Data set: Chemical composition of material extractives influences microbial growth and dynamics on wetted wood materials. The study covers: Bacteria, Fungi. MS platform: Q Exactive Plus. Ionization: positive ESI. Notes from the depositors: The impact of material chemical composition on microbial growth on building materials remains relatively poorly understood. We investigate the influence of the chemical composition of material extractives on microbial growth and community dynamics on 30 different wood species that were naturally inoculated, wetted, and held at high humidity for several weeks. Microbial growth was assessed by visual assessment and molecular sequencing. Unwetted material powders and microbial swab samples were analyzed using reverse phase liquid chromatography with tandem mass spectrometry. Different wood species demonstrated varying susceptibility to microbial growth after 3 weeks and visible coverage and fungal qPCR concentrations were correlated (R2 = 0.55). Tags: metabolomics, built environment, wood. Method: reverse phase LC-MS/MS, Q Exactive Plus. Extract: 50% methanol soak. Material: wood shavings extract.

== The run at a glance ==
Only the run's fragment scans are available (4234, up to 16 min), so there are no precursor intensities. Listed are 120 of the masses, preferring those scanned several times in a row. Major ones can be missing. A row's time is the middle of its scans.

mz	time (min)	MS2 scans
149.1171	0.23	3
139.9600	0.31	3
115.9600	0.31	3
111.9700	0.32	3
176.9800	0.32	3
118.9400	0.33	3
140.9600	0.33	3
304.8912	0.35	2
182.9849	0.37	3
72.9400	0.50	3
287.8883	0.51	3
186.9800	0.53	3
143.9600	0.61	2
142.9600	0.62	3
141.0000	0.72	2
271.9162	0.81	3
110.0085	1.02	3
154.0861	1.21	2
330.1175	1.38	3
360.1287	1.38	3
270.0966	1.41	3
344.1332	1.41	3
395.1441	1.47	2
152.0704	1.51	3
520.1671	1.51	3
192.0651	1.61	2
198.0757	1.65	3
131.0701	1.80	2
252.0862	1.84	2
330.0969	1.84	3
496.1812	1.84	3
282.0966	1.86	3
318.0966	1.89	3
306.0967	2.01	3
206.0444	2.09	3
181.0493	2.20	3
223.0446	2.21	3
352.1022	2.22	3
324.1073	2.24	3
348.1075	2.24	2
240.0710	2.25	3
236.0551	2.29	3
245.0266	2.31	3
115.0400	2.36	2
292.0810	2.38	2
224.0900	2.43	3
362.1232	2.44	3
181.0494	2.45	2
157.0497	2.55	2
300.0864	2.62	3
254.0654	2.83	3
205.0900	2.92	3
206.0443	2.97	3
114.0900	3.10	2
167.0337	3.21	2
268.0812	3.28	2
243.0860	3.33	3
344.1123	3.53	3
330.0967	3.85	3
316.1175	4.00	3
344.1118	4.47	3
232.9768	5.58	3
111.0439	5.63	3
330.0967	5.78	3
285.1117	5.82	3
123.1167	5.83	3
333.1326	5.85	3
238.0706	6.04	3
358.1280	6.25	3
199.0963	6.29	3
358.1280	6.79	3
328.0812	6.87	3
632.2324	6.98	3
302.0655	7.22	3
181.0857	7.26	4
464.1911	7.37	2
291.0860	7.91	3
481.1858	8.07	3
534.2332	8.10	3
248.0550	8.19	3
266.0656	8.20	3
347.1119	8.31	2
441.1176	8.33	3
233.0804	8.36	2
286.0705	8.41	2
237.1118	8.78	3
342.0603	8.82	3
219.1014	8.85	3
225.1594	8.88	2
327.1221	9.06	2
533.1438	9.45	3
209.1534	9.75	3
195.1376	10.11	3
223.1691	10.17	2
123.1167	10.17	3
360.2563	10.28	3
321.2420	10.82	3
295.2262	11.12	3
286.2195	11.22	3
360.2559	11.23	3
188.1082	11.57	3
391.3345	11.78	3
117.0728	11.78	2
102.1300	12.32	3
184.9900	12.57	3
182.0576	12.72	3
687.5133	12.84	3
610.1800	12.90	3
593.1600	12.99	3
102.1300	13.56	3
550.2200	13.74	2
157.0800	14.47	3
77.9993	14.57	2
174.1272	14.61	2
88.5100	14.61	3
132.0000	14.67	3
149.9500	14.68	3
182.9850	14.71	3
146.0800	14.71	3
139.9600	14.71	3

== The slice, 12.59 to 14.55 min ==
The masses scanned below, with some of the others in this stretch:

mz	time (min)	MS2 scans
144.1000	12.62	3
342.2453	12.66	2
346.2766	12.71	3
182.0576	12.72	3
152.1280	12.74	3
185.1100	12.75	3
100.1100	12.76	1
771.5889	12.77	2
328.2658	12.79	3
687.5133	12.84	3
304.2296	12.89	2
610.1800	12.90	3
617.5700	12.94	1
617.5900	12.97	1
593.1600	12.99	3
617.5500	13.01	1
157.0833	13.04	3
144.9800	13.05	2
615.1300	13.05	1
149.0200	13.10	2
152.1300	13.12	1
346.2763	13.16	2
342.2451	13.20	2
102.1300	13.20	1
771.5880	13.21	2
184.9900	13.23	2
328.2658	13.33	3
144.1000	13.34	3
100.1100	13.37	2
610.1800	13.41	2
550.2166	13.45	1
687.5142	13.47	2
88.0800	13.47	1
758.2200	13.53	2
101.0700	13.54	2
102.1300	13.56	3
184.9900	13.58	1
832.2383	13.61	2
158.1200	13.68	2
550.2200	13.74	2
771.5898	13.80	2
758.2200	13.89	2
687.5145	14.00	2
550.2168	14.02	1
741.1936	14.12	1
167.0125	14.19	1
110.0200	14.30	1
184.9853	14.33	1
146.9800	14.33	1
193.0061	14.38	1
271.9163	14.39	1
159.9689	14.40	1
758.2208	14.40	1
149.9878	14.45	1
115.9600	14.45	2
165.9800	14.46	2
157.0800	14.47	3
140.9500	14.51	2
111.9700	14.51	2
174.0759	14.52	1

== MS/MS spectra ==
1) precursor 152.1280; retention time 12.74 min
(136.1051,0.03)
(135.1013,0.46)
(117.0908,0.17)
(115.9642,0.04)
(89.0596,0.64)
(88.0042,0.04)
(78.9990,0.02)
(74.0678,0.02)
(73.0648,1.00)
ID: Likely 2-(2-Ethoxyethoxy)ethanol, CCOCCOCCO (C6H14O3, [M+NH4]+). Likely class: Organooxygen compounds.
Chance of each structure for C6H14O3 [M+NH4]+: 2-(2-Ethoxyethoxy)ethanol, CCOCCOCCO, p=81%; not listed, p=19%
Peak assignments: 73.0648: C4H9O+ (*CCOCC); 89.0596: C4H9O2+; 117.0908: C6H13O2+; 135.1013: C6H15O3+

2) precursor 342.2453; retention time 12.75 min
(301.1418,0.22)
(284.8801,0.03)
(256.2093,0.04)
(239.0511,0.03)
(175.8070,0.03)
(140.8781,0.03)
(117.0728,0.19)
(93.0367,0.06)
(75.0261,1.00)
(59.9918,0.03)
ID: Tentative formulas, best first: C19H36NO2S+ 0.44.

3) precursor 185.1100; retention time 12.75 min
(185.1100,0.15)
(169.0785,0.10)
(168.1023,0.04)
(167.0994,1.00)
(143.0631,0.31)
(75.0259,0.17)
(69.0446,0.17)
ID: Precursor loses H2O to 167.0994, C3H6 to 143.0631. By mass alone: 69.0446 C3H5N2+.

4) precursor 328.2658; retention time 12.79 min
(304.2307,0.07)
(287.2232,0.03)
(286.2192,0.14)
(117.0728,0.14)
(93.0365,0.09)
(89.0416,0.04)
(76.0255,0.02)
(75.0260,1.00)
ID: Precursor loses C3H6 to 286.2192. Tentative formulas, best first: C19H38NOS+ 0.18.

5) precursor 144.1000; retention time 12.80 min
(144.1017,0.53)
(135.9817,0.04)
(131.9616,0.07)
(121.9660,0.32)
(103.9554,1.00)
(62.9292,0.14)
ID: Reads as inorganic or metal-containing ion.

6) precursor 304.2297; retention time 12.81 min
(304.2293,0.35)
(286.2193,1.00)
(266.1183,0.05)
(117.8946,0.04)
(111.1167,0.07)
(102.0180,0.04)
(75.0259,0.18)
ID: Precursor loses H2O to 286.2193. Tentative formulas, best first: C16H34NO2S+ 0.60. Top candidate: [M+H]+ of C16H33NO2S. Under C16H34NO2S+: fragment formulas: 286.2193 C16H32NOS+, 111.1167 C8H15+, 75.0259 C3H7S+.

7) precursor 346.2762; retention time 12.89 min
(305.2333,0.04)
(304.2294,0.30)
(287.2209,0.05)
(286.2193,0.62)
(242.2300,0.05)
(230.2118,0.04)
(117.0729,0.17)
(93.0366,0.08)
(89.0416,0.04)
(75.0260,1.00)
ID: Precursor loses C3H6 to 304.2294. Tentative formulas, best first: C19H40NO2S+ 0.16.

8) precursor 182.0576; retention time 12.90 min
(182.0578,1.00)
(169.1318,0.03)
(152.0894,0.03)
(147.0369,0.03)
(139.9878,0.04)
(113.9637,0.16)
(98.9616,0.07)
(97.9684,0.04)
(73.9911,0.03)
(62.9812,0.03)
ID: Ion formula C5H13NO4P+; adduct and structure open. This scan alone may not settle the call.

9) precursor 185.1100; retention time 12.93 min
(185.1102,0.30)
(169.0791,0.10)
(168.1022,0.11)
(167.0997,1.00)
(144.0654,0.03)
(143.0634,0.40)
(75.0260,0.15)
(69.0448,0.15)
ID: Precursor loses H2O to 167.0997, C3H6 to 143.0634. By mass alone: 69.0448 C3H5N2+.

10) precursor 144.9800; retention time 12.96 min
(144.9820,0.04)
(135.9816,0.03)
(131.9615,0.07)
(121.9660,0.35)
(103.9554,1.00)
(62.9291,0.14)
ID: Reads as inorganic or metal-containing ion.

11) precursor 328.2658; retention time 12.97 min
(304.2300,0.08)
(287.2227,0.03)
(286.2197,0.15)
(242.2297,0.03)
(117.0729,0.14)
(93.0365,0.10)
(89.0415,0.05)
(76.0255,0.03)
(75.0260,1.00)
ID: Precursor loses C3H6 to 286.2197. Tentative formulas, best first: C19H38NOS+ 0.30.

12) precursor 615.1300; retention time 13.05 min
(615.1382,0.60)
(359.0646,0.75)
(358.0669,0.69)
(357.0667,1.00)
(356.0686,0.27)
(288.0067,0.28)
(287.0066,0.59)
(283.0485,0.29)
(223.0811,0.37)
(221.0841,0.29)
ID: Tentative formulas, best first: C24H27N2O17+ 0.08.

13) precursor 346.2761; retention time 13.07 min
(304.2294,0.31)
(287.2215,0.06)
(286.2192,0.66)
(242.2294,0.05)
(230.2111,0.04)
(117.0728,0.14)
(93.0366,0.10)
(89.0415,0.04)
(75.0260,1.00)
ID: Precursor loses C3H6 to 304.2294. Tentative formulas, best first: C19H40NO2S+ 0.17.

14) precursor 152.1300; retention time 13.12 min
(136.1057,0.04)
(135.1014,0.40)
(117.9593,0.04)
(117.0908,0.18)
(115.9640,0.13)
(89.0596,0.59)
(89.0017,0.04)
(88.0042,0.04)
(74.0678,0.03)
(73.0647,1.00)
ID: Unassigned.

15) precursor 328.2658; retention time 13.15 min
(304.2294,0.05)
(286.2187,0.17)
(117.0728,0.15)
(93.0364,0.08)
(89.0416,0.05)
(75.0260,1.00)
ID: Precursor loses C3H6 to 286.2187. Tentative formulas, best first: C19H38NOS+ 0.30.

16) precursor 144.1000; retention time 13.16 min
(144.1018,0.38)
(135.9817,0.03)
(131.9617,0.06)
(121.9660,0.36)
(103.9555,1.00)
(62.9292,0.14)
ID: Reads as inorganic or metal-containing ion.

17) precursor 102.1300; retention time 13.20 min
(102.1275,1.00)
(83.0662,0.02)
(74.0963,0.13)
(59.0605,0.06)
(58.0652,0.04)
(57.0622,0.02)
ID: Ion C6H16N+, likely [M+H]+ of C6H15N; structure open. Likely class: Organonitrogen compounds.
Chance of each structure for C6H15N [M+H]+: Triethylamine, CCN(CC)CC, p=15%; hexylamine, CCCCCCN, p=7%; not listed, p=78%
Peak assignments: 58.0652: C3H8N+; 74.0963: C4H12N+; 102.1275: precursor

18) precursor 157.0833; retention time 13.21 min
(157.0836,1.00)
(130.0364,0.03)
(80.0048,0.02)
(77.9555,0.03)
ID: Best ion formula, uncertain: C6H14NaO3+. This ion alone may not settle the call.

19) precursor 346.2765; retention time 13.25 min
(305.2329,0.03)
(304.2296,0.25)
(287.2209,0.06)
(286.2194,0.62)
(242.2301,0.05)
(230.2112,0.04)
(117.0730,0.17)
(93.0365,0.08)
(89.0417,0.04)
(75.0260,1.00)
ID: Precursor loses C3H6 to 304.2296. Tentative formulas, best first: C19H40NO2S+ 0.22.

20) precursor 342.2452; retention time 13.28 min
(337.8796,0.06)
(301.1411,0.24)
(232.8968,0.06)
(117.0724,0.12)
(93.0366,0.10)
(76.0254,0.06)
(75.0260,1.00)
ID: Tentative formulas, best first: C19H36NO2S+ 0.60. Top candidate: [M+H]+ of C19H35NO2S. Under C19H36NO2S+: assigned ions: 117.0724 C6H13S+, 93.0366 C3H9OS+, 75.0260 C3H7S+.

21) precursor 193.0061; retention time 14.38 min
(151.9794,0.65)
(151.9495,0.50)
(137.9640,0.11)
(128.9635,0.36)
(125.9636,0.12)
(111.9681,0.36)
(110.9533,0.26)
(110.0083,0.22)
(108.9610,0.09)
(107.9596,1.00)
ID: Reads as inorganic or metal-containing ion.

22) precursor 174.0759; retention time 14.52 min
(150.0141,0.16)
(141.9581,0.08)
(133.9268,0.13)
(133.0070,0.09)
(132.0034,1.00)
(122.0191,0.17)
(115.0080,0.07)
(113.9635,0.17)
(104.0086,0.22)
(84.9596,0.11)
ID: Best ion formula, uncertain: C7H12NO4+. The call may need more than this one scan. Much of the strong signal is not assigned to this ion.

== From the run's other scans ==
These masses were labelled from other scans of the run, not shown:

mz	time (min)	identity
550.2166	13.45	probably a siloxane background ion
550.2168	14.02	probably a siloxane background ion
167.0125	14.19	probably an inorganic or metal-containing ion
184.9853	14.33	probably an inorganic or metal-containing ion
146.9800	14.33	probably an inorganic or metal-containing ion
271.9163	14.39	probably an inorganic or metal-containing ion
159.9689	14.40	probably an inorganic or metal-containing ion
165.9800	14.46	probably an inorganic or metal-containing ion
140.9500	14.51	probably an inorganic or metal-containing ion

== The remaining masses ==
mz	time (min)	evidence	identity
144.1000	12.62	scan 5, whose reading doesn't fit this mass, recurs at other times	unknown (perhaps background, or a peak's tail)
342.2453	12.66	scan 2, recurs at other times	unknown (perhaps background, or a peak's tail)
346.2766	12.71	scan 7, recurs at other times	unknown (perhaps background, or a peak's tail)
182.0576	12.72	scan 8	probably C5H13NO4P+
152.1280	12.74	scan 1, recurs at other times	likely 2-(2-Ethoxyethoxy)ethanol, C6H14O3 [M+NH4]+, usually a lab contaminant (perhaps background, or a peak's tail)
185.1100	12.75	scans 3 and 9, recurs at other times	unknown (perhaps background, or a peak's tail)
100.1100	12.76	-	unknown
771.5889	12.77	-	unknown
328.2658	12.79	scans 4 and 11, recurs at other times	unknown (perhaps background, or a peak's tail)
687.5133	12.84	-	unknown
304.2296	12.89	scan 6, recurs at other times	unknown (perhaps background, or a peak's tail)
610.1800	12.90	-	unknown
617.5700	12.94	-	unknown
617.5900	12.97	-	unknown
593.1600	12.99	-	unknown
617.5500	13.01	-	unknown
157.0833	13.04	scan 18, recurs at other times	tentatively C6H14NaO3+ (perhaps background, or a peak's tail)
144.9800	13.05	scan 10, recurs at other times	probably an inorganic or metal-containing ion (perhaps background, or a peak's tail)
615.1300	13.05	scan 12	unknown
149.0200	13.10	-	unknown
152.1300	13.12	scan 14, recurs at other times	unknown (perhaps background, or a peak's tail)
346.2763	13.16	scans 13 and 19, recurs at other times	unknown (perhaps background, or a peak's tail)
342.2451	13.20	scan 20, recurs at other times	unknown (perhaps background, or a peak's tail)
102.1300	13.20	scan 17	probably C6H15N [M+H]+
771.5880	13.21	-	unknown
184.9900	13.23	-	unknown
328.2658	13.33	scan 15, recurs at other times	unknown (perhaps background, or a peak's tail)
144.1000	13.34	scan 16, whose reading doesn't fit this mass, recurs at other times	unknown (perhaps background, or a peak's tail)
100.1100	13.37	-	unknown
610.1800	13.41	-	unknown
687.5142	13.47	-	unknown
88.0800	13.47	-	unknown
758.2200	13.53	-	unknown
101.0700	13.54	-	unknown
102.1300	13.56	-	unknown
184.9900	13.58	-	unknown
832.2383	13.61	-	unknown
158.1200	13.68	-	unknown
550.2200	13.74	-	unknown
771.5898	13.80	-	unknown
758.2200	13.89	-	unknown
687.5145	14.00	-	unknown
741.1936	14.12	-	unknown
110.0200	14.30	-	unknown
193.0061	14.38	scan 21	probably an inorganic or metal-containing ion
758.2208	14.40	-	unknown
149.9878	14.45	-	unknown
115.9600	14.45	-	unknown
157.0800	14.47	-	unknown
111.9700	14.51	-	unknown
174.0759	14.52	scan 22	tentatively C7H12NO4+ (the spectrum may be mixed)